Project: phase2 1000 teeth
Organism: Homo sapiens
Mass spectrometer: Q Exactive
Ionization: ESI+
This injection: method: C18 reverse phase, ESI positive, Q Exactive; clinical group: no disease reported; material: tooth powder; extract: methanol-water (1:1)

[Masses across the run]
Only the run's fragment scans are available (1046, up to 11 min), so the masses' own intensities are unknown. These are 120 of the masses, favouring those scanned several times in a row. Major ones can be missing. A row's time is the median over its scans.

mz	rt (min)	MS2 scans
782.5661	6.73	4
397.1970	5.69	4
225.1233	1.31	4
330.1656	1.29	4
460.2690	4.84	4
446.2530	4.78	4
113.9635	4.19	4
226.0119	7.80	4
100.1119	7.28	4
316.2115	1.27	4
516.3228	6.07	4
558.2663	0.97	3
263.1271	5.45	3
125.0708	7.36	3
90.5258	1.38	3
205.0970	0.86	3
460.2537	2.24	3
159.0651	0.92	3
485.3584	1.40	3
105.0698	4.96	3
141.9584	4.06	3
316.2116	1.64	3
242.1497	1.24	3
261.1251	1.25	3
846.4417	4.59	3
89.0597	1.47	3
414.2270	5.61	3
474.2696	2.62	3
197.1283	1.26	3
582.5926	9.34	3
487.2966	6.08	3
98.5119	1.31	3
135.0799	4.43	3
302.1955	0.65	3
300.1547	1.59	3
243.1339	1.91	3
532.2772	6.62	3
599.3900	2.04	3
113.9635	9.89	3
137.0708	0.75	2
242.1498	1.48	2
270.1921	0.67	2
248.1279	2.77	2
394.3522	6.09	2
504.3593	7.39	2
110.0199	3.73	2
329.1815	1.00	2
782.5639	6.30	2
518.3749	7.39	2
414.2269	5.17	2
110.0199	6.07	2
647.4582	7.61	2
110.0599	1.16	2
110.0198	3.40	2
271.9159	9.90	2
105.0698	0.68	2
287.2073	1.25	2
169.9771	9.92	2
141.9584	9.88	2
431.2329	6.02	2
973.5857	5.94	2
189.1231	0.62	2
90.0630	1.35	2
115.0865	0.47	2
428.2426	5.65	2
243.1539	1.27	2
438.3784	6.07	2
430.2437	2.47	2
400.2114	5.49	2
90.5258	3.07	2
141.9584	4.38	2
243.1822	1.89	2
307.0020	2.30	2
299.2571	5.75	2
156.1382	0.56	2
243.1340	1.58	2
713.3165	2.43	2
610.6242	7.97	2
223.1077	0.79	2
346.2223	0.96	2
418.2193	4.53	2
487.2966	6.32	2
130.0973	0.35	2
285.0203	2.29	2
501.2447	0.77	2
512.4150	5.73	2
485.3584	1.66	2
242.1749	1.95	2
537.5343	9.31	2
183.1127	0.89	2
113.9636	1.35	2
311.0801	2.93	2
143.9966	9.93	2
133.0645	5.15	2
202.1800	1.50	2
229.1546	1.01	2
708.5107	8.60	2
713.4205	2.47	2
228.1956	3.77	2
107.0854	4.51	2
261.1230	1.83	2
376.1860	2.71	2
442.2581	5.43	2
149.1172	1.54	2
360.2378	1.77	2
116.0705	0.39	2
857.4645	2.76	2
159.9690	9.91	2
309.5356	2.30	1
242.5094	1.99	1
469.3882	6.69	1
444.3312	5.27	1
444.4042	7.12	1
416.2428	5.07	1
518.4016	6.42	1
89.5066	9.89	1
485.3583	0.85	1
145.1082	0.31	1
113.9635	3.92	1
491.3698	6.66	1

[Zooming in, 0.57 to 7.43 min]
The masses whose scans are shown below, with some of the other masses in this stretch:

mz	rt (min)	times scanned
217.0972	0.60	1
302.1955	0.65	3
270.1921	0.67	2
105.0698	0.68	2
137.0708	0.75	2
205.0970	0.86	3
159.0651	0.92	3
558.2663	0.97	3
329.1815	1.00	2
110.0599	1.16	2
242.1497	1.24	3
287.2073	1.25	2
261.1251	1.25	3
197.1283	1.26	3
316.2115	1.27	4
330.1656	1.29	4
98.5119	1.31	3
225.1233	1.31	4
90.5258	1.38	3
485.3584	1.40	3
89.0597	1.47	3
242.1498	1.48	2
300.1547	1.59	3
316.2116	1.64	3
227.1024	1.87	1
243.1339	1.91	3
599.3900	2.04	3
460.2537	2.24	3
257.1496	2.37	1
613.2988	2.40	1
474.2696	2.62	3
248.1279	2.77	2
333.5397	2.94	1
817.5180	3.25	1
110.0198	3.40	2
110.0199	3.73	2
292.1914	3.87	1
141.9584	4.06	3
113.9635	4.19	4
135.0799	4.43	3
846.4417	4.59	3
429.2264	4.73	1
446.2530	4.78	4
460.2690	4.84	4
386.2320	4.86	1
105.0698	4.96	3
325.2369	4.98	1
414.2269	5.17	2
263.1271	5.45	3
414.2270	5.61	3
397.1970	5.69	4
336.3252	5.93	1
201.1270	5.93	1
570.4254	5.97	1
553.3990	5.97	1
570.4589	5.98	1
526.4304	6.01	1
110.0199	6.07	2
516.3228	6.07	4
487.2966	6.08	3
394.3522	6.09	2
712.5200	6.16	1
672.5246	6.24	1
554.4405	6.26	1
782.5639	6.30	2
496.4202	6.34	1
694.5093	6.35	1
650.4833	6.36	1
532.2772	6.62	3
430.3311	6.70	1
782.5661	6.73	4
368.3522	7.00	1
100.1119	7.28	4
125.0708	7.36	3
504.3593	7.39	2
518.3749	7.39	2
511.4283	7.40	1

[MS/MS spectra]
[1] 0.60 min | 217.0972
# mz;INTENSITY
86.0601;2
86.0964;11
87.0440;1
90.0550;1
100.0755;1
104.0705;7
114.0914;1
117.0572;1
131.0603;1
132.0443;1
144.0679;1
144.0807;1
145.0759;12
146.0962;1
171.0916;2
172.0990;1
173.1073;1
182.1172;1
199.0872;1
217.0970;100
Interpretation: The ion is C12H13N2O2+.
Assigned peaks: m/z 217.0970 C12H13N2O2+ precursor; m/z 199.0872 C12H11N2O+ loss of H2O; m/z 173.1073 C11H13N2+ loss of CO2; m/z 171.0916 C11H11N2+ loss of CH2O2; m/z 146.0962 C10H12N+ loss of C2HNO2; m/z 145.0759 C9H9N2+ loss of C3H4O2; m/z 144.0807 C10H10N+ loss of C2H3NO2; m/z 132.0443 C8H6NO+ loss of C4H7NO; m/z 131.0603 C8H7N2+ loss of C4H6O2; m/z 90.0550 C3H8NO2+; m/z 87.0440 C4H7O2+; m/z 86.0601 C4H8NO+

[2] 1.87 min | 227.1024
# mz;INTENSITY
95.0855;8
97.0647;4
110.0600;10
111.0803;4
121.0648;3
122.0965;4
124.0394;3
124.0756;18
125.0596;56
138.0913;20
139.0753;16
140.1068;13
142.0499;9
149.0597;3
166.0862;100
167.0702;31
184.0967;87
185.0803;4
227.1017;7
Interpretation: Ion C10H15N2O4+, likely [M+H]+ of C10H14N2O4; structure open.
Assigned peaks: m/z 227.1017 C10H15N2O4+ precursor; m/z 185.0803 C9H13O4+ loss of CH2N2; m/z 184.0967 C9H14NO3+ loss of HNCO; m/z 167.0702 C9H11O3+ loss of CH4N2O; m/z 166.0862 C9H12NO2+ loss of CH3NO2; m/z 142.0499 C6H8NO3+ loss of C4H7NO; m/z 140.1068 C8H14NO+ loss of C2HNO3; m/z 139.0753 C8H11O2+ loss of C2H4N2O2; m/z 138.0913 C8H12NO+ loss of C2H3NO3; m/z 125.0596 C7H9O2+; m/z 124.0756 C7H10NO+; m/z 111.0803 C7H11O+; m/z 110.0600 C6H8NO+; m/z 95.0855 C7H11+

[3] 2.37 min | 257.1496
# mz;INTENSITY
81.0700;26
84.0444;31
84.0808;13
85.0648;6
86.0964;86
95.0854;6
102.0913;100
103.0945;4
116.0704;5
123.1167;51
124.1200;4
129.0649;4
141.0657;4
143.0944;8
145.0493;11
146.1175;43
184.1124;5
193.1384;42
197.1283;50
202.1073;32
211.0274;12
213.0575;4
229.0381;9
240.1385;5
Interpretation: The ion is C12H21N2O4+.
Assigned peaks: m/z 202.1073 C9H16NO4+ loss of C3H5N; m/z 197.1283 C10H17N2O2+ loss of C2H4O2; m/z 146.1175 C7H16NO2+; m/z 145.0493 C6H9O4+; m/z 123.1167 C9H15+; m/z 116.0704 C5H10NO2+; m/z 102.0913 C5H12NO+; m/z 95.0854 C7H11+; m/z 86.0964 C5H12N+; m/z 85.0648 C5H9O+; m/z 84.0808 C5H10N+; m/z 84.0444 C4H6NO+; m/z 81.0700 C6H9+
Possible structures for C12H20N2O4 [M+H]+ (probability): Pyroglutamylleucine methyl ester, COC(=O)C(CC(C)C)NC(=O)C1CCC(=O)N1 (0.18); none of these (0.82)

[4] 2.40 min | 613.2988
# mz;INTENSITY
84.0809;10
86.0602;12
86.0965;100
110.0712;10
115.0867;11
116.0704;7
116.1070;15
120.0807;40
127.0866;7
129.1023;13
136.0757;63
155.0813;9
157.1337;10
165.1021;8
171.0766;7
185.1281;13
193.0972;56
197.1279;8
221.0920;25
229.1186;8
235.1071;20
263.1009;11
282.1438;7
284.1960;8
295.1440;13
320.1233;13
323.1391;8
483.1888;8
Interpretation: Ion C30H41N6O8+, likely [M+H]+ of C30H40N6O8; structure open. Likely class: Polypeptides.
Assigned peaks: m/z 323.1391 C19H19N2O3+; m/z 320.1233 C15H18N3O5+; m/z 295.1440 C18H19N2O2+; m/z 284.1960 C14H26N3O3+; m/z 282.1438 C13H20N3O4+; m/z 235.1071 C12H15N2O3+; m/z 221.0920 C11H13N2O3+; m/z 197.1279 C10H17N2O2+; m/z 193.0972 C10H13N2O2+; m/z 185.1281 C9H17N2O2+; m/z 171.0766 C7H11N2O3+; m/z 165.1021 C9H13N2O+; m/z 157.1337 C8H17N2O+; m/z 155.0813 C7H11N2O2+; m/z 136.0757 C8H10NO+; m/z 129.1023 C6H13N2O+; m/z 127.0866 C6H11N2O+; m/z 120.0807 C8H10N+; m/z 116.1070 C6H14NO+; m/z 116.0704 C5H10NO2+; m/z 115.0867 C5H11N2O+; m/z 110.0712 C5H8N3+; m/z 86.0965 C5H12N+; m/z 86.0602 C4H8NO+; m/z 84.0809 C5H10N+

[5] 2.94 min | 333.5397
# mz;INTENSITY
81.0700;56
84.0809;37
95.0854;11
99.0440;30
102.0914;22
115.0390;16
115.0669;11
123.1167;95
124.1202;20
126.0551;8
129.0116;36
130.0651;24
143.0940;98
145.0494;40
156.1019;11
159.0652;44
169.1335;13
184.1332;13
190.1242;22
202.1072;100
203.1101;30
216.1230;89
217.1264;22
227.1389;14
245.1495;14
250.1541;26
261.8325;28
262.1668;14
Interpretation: Low-mass fragments fit 130.0651 C9H8N+, 126.0551 C6H8NO2+, 123.1167 C9H15+, 115.0390 C5H7O3+, 95.0854 C7H11+, 84.0809 C5H10N+, 81.0700 C6H9+. Commonly read as 130.0651 (indole methylene), 84.0809 (lysine or pipecolate immonium), though other structures fit.

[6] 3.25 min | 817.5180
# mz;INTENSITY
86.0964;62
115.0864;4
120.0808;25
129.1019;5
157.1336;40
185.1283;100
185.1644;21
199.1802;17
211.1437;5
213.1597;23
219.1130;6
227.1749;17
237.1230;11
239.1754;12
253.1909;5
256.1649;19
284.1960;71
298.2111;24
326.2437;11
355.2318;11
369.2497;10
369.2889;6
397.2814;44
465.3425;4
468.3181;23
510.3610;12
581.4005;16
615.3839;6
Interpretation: Ion C41H69N8O9+, likely [M+H]+ of C41H68N8O9; structure open.
Assigned peaks: m/z 369.2889 C24H37N2O+; m/z 326.2437 C17H32N3O3+; m/z 284.1960 C14H26N3O3+; m/z 256.1649 C12H22N3O3+; m/z 253.1909 C14H25N2O2+; m/z 239.1754 C13H23N2O2+; m/z 237.1230 C12H17N2O3+; m/z 227.1749 C12H23N2O2+; m/z 219.1130 C12H15N2O2+; m/z 213.1597 C11H21N2O2+; m/z 211.1437 C11H19N2O2+; m/z 199.1802 C11H23N2O+; m/z 185.1644 C10H21N2O+; m/z 185.1283 C9H17N2O2+; m/z 157.1336 C8H17N2O+; m/z 129.1019 C6H13N2O+; m/z 120.0808 C8H10N+; m/z 115.0864 C5H11N2O+; m/z 86.0964 C5H12N+

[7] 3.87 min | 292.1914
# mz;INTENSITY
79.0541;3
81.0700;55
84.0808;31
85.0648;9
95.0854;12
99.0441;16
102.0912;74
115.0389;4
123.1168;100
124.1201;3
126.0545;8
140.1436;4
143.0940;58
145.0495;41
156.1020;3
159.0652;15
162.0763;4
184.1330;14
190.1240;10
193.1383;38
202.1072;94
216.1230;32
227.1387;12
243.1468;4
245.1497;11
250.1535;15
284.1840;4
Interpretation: Low-mass fragments fit 123.1168 C9H15+, 99.0441 C5H7O2+, 95.0854 C7H11+, 84.0808 C5H10N+, 81.0700 C6H9+. Commonly read as 84.0808 (lysine or pipecolate immonium), though other structures fit.

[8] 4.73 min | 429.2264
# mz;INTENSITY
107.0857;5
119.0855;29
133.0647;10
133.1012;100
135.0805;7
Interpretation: Ion C25H33O6+, likely [M+H]+ of C25H32O6; structure open.
Assigned peaks: m/z 135.0805 C9H11O+; m/z 133.1012 C10H13+; m/z 133.0647 C9H9O+; m/z 119.0855 C9H11+; m/z 107.0857 C8H11+

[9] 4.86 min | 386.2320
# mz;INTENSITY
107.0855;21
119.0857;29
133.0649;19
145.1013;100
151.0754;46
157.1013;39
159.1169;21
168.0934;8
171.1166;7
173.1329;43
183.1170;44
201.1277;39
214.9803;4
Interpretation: Best ion formula, uncertain: C23H32NO4+.
Assigned peaks: m/z 201.1277 C14H17O+; m/z 183.1170 C14H15+; m/z 173.1329 C13H17+; m/z 171.1166 C13H15+; m/z 159.1169 C12H15+; m/z 157.1013 C12H13+; m/z 151.0754 C9H11O2+; m/z 145.1013 C11H13+; m/z 133.0649 C9H9O+; m/z 119.0857 C9H11+; m/z 107.0855 C8H11+

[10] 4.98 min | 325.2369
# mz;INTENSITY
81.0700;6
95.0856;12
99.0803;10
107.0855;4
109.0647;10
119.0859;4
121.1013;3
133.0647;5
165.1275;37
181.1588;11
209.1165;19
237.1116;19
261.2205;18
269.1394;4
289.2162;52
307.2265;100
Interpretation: Ion C19H33O4+, likely [M+H]+ of C19H32O4; structure open.
Assigned peaks: m/z 307.2265 C19H31O3+ loss of H2O; m/z 289.2162 C19H29O2+ loss of 2 H2O; m/z 261.2205 C18H29O+ loss of CH2O2 + H2O; m/z 209.1165 C12H17O3+; m/z 181.1588 C12H21O+; m/z 165.1275 C11H17O+; m/z 133.0647 C9H9O+; m/z 119.0859 C9H11+; m/z 109.0647 C7H9O+; m/z 99.0803 C6H11O+; m/z 95.0856 C7H11+; m/z 81.0700 C6H9+

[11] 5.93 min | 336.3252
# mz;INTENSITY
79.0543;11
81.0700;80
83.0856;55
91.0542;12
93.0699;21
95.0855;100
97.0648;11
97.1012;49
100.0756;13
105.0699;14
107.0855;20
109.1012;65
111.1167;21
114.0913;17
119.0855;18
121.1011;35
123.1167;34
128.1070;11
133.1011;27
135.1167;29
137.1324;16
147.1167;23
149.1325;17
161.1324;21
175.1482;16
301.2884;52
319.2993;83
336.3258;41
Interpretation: Ion C22H42NO+, likely [M+H]+ of C22H41NO; structure open.
Assigned peaks: m/z 336.3258 C22H42NO+ precursor; m/z 319.2993 C22H39O+ loss of NH3; m/z 301.2884 C22H37+ loss of H2O + NH3; m/z 175.1482 C13H19+; m/z 161.1324 C12H17+; m/z 149.1325 C11H17+; m/z 147.1167 C11H15+; m/z 137.1324 C10H17+; m/z 135.1167 C10H15+; m/z 133.1011 C10H13+; m/z 128.1070 C7H14NO+; m/z 123.1167 C9H15+; m/z 121.1011 C9H13+; m/z 119.0855 C9H11+; m/z 114.0913 C6H12NO+; m/z 111.1167 C8H15+; m/z 109.1012 C8H13+; m/z 107.0855 C8H11+; m/z 105.0699 C8H9+; m/z 100.0756 C5H10NO+; m/z 97.1012 C7H13+; m/z 97.0648 C6H9O+; m/z 95.0855 C7H11+; m/z 93.0699 C7H9+; m/z 91.0542 C7H7+; m/z 83.0856 C6H11+; m/z 81.0700 C6H9+; m/z 79.0543 C6H7+

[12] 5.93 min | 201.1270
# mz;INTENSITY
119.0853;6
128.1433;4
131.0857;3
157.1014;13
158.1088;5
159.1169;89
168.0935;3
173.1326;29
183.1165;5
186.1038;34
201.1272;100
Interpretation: The ion is C14H17O+.
Assigned peaks: m/z 201.1272 C14H17O+ precursor; m/z 186.1038 C13H14O+•; m/z 183.1165 C14H15+ loss of H2O; m/z 173.1326 C13H17+ loss of CO; m/z 159.1169 C12H15+ loss of C2H2O; m/z 157.1014 C12H13+ loss of C2H4O; m/z 119.0853 C9H11+ loss of C5H6O

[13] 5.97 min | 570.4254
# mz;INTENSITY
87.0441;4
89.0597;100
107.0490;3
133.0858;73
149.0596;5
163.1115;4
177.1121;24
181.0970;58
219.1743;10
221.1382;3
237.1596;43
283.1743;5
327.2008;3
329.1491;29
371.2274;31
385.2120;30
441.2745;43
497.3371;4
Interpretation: [M+NH4]+ of C34H52N2O4: Antioxidant 1024, CC(C)(C)c1cc(CCC(=O)NNC(=O)CCc2cc(C(C)(C)C)c(O)c(C(C)(C)C)c2)cc(C(C)(C)C)c1O.
Assigned peaks: m/z 441.2745 C26H37N2O4+; m/z 385.2120 C22H29N2O4+; m/z 329.1491 C18H21N2O4+; m/z 237.1596 C13H21N2O2+; m/z 219.1743 C15H23O+; m/z 181.0970 C9H13N2O2+; m/z 149.0596 C9H9O2+; m/z 87.0441 C4H7O2+
Possible structures for C34H52N2O4 [M+NH4]+ (probability): Antioxidant 1024, CC(C)(C)c1cc(CCC(=O)NNC(=O)CCc2cc(C(C)(C)C)c(O)c(C(C)(C)C)c2)cc(C(C)(C)C)c1O (0.92); none of these (0.08)

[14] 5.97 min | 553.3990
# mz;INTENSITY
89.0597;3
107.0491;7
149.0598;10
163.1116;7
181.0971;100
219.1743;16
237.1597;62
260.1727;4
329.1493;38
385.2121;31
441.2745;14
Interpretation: Comes out with scan 13, and together they fit one molecule, C34H52N2O4, as [M+NH4]+ there and [M+H]+ here. Level 2: Antioxidant 1024 | C34H52N2O4 | [M+H]+ | CC(C)(C)c1cc(CCC(=O)NNC(=O)CCc2cc(C(C)(C)C)c(O)c(C(C)(C)C)c2)cc(C(C)(C)C)c1O.
Assigned peaks: m/z 441.2745 C26H37N2O4+; m/z 385.2121 C22H29N2O4+; m/z 329.1493 C18H21N2O4+; m/z 237.1597 C13H21N2O2+; m/z 219.1743 C15H23O+; m/z 181.0971 C9H13N2O2+; m/z 163.1116 C11H15O+; m/z 149.0598 C9H9O2+

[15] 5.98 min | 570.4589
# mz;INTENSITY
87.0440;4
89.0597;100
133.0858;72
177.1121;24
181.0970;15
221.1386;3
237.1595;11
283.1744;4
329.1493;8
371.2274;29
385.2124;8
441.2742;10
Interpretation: Ion C29H64NO9+, likely [M+NH4]+ of C29H60O9; structure open.
Assigned peaks: m/z 371.2274 C16H35O9+; m/z 177.1121 C8H17O4+; m/z 133.0858 C6H13O3+; m/z 89.0597 C4H9O2+; m/z 87.0440 C4H7O2+
Possible structures for C29H60O9 [M+NH4]+ (probability): CCCCCCCCCCCC(C)OCCOCCOCCOCCOCCOCCOCCOCCO (0.26); CCCCCCCCCCCCCOCCOCCOCCOCCOCCOCCOCCOCCO (0.14); CCCCCCCCCCC(CC)OCCOCCOCCOCCOCCOCCOCCOCCO (in silico) (0.04); CCCCCCC(CCCCCC)OCCOCCOCCOCCOCCOCCOCCOCCO (in silico) (0.03); none of these (0.53)

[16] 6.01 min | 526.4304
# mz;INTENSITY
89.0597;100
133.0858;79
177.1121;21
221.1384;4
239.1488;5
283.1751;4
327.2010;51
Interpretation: Ion C27H60NO8+, likely [M+NH4]+ of C27H56O8; structure open.
Assigned peaks: m/z 327.2010 C14H31O8+; m/z 283.1751 C12H27O7+; m/z 239.1488 C10H23O6+
Possible structures for C27H56O8 [M+NH4]+ (probability): CCCCCCCCCCCCCOCCOCCOCCOCCOCCOCCOCCO (0.19); CCCCCCCCCCCC(C)OCCOCCOCCOCCOCCOCCOCCO (in silico) (0.10); none of these (0.71)

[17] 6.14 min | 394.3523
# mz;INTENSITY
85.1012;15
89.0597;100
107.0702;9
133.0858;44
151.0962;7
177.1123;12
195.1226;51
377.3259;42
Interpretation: Ion C21H48NO5+, likely [M+NH4]+ of C21H44O5; structure open.
Assigned peaks: m/z 377.3259 C21H45O5+ loss of NH3; m/z 195.1226 C8H19O5+; m/z 151.0962 C6H15O4+; m/z 107.0702 C4H11O3+; m/z 85.1012 C6H13+
Possible structures for C21H44O5 [M+NH4]+ (probability): 2-[2-[2-(2-tridecoxyethoxy)ethoxy]ethoxy]ethanol, CCCCCCCCCCCCCOCCOCCOCCOCCO (0.13); 2-[2-[2-(2-tridecan-7-yloxyethoxy)ethoxy]ethoxy]ethanol, CCCCCCC(CCCCCC)OCCOCCOCCOCCO (0.06); CCCCCCCCCCCC(C)OCCOCCOCCOCCO (in silico) (0.04); none of these (0.77)

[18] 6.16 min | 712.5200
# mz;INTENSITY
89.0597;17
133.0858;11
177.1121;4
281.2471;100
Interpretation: Ion C36H74NO12+, likely [M+NH4]+ of C36H70O12; structure open.
Assigned peaks: m/z 281.2471 C18H33O2+; m/z 133.0858 C6H13O3+; m/z 89.0597 C4H9O2+
Possible structures for C36H70O12 [M+NH4]+ (probability): CCCCCCC(O)CC=CCCCCCCCC(=O)OCCOCCOCCOCCOCCOCCOCCOCCOCCO (in silico) (0.07); CCCCCCC=CCCCCCCCC(=O)OCCOCCOCCOCCOCCOCCOCCOCCOCCOCCO (in silico) (0.03); none of these (0.90)

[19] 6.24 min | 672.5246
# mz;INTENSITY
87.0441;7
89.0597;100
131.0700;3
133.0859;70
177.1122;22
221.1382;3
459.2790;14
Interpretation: Ion C34H74NO11+, likely [M+NH4]+ of C34H70O11; structure open. Likely class: Organooxygen compounds.
Assigned peaks: m/z 459.2790 C20H43O11+; m/z 177.1122 C8H17O4+; m/z 133.0859 C6H13O3+; m/z 89.0597 C4H9O2+; m/z 87.0441 C4H7O2+
Possible structures for C34H70O11 [M+NH4]+ (probability): CCCCCCCCCCCCCCOCCOCCOCCOCCOCCOCCOCCOCCOCCOCCO (0.28); CCCCCCCCCCCCC(C)OCCOCCOCCOCCOCCOCCOCCOCCOCCOCCO (in silico) (0.05); none of these (0.67)

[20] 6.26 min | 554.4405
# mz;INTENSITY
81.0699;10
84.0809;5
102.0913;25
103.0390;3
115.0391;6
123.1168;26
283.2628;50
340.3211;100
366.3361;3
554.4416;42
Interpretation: The ion is C32H60NO6+.
Assigned peaks: m/z 554.4416 C32H60NO6+ precursor; m/z 340.3211 C21H42NO2+; m/z 283.2628 C18H35O2+; m/z 123.1168 C9H15+; m/z 115.0391 C5H7O3+; m/z 102.0913 C5H12NO+; m/z 84.0809 C5H10N+; m/z 81.0699 C6H9+

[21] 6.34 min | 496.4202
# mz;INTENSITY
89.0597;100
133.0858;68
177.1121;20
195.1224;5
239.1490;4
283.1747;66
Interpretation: Ion C26H58NO7+, likely [M+NH4]+ of C26H54O7; structure open. Likely class: Organooxygen compounds.
Assigned peaks: m/z 283.1747 C12H27O7+; m/z 195.1224 C8H19O5+

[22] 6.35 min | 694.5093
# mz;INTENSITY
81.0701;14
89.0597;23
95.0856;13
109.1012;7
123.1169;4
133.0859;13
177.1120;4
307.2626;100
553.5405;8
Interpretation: Ion C36H72NO11+, likely [M+NH4]+ of C36H68O11; structure open.
Assigned peaks: m/z 307.2626 C20H35O2+; m/z 177.1120 C8H17O4+; m/z 133.0859 C6H13O3+; m/z 123.1169 C9H15+; m/z 109.1012 C8H13+; m/z 95.0856 C7H11+; m/z 89.0597 C4H9O2+; m/z 81.0701 C6H9+
Possible structures for C36H68O11 [M+NH4]+ (probability): CCCCCC=CCC=CCCCCCCCC(=O)OCCOCCOCCOCCOCCOCCOCCOCCOCCO (in silico) (0.22); none of these (0.78)

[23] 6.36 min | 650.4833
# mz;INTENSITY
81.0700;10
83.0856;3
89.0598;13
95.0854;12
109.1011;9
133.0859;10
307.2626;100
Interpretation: Ion C34H68NO10+, likely [M+NH4]+ of C34H64O10; structure open. Likely class: Fatty Acyls.
Assigned peaks: m/z 307.2626 C20H35O2+; m/z 109.1011 C8H13+; m/z 95.0854 C7H11+; m/z 81.0700 C6H9+
Possible structures for C34H64O10 [M+NH4]+ (probability): CCCCCC=CCC=CCCCCCCCC(=O)OCCOCCOCCOCCOCCOCCOCCOCCO (in silico) (0.19); none of these (0.81)

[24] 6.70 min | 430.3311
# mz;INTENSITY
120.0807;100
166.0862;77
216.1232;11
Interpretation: Ion C27H44NO3+, likely [M+H]+ of C27H43NO3; structure open. Likely class: Carboxylic acids and derivatives.
Assigned peaks: m/z 166.0862 C9H12NO2+; m/z 120.0807 C8H10N+

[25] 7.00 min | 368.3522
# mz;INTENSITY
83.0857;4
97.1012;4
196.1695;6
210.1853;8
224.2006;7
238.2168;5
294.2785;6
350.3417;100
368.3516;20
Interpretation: The ion is C23H46NO2+.
Assigned peaks: m/z 368.3516 C23H46NO2+ precursor; m/z 350.3417 C23H44NO+ loss of H2O; m/z 294.2785 C19H36NO+ loss of C4H10O; m/z 238.2168 C15H28NO+; m/z 224.2006 C14H26NO+; m/z 210.1853 C13H24NO+; m/z 196.1695 C12H22NO+; m/z 83.0857 C6H11+

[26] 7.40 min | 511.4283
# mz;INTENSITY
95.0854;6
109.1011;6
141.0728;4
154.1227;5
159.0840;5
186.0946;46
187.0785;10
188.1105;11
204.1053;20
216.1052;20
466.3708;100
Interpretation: Formula candidates: C30H59N2O2S+ 0.88. Assuming C30H59N2O2S+: fragments: 466.3708 C28H52NO2S+, 216.1052 C10H18NO2S+, 204.1053 C9H18NO2S+, 188.1105 C9H18NOS+, 187.0785 C9H15O2S+, 186.0946 C9H16NOS+, 159.0840 C8H15OS+, 154.1227 C9H16NO+, 141.0728 C8H13S+, 109.1011 C8H13+, 95.0854 C7H11+. Neutral losses: C2H7N to 466.3708.

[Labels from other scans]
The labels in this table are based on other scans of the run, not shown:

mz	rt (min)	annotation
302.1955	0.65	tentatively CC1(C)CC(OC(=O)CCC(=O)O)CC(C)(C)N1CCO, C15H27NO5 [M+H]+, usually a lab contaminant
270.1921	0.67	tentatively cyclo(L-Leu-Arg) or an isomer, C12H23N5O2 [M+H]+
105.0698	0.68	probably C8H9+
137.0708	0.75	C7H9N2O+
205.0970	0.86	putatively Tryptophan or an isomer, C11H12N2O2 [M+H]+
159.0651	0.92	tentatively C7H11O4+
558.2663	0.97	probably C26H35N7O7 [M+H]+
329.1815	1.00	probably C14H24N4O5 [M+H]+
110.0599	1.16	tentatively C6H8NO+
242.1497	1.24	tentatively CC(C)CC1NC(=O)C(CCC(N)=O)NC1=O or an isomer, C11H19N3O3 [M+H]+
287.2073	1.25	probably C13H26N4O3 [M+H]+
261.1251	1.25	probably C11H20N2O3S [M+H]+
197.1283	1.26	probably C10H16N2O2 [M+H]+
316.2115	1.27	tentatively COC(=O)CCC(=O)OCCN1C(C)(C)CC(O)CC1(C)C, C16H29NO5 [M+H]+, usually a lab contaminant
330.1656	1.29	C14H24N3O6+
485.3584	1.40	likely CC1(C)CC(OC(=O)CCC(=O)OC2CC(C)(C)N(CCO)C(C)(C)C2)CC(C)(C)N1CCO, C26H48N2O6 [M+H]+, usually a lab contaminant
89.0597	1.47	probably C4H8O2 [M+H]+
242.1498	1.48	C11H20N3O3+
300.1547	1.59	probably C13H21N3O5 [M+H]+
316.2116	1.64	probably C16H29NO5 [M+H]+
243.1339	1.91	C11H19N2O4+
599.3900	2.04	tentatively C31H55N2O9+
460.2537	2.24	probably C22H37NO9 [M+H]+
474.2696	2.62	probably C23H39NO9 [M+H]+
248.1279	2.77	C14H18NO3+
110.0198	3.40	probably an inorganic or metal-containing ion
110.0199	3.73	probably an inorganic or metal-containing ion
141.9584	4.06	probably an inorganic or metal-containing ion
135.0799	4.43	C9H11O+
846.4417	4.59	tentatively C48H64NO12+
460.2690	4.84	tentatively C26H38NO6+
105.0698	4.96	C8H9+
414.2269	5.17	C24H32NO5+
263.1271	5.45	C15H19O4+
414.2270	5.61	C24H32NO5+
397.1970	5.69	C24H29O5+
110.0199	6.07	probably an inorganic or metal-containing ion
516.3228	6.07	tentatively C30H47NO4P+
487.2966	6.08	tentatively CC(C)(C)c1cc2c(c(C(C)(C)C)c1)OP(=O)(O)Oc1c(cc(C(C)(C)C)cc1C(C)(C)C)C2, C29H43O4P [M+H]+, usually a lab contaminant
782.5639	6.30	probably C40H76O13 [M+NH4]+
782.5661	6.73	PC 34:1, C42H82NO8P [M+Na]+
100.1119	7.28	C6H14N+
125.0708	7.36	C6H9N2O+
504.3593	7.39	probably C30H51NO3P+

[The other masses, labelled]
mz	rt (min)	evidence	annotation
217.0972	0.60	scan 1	C12H13N2O2+
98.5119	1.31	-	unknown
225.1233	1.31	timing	probably [M+H-NH3]+ of the molecule that gives 242.1497 (tentatively CC(C)CC1NC(=O)C(CCC(N)=O)NC1=O or an isomer)
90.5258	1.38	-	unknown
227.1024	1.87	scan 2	probably C10H14N2O4 [M+H]+
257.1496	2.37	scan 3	C12H21N2O4+
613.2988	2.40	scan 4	probably C30H40N6O8 [M+H]+
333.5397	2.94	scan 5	unknown
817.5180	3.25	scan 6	probably C41H68N8O9 [M+H]+
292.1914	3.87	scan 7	unknown
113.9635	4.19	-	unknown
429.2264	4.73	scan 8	probably C25H32O6 [M+H]+
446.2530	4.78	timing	probably [M+NH4]+ of the molecule that gives 429.2264 (C25H32O6)
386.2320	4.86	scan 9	tentatively C23H32NO4+
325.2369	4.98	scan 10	probably C19H32O4 [M+H]+
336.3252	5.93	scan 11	probably C22H41NO [M+H]+
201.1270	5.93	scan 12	C14H17O+
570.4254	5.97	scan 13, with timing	probably [M+NH4]+ of the molecule that gives 553.3990 (putatively Antioxidant 1024), usually a lab contaminant
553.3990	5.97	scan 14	putatively Antioxidant 1024, C34H52N2O4 [M+H]+, usually a lab contaminant
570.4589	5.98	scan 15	probably C29H60O9 [M+NH4]+
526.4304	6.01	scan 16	probably C27H56O8 [M+NH4]+, in a PEG-type series, so probably a contaminant
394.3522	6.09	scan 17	probably C21H44O5 [M+NH4]+, in a PEG-type series, so probably a contaminant
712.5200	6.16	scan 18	probably C36H70O12 [M+NH4]+
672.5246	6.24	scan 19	probably C34H70O11 [M+NH4]+
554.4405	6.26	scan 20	C32H60NO6+
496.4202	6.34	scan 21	probably C26H54O7 [M+NH4]+, in a PEG-type series, so probably a contaminant
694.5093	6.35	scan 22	probably C36H68O11 [M+NH4]+
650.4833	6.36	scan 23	probably C34H64O10 [M+NH4]+
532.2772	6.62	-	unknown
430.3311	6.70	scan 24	probably C27H43NO3 [M+H]+
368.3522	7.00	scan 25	C23H46NO2+
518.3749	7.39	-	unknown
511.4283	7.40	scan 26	unknown

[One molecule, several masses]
- At 1.24 min, 2 masses probably come from one molecule, tentatively CC(C)CC1NC(=O)C(CCC(N)=O)NC1=O or an isomer (C11H19N3O3): 242.1497 [M+H]+ and 225.1233 [M+H-NH3]+.
- At 4.73 min, 2 masses probably come from one molecule, C25H32O6: 429.2264 [M+H]+ and 446.2530 [M+NH4]+.
- At 5.97 min, 2 masses probably come from one molecule, putatively Antioxidant 1024 (C34H52N2O4), usually a lab contaminant: 553.3990 [M+H]+ and 570.4254 [M+NH4]+.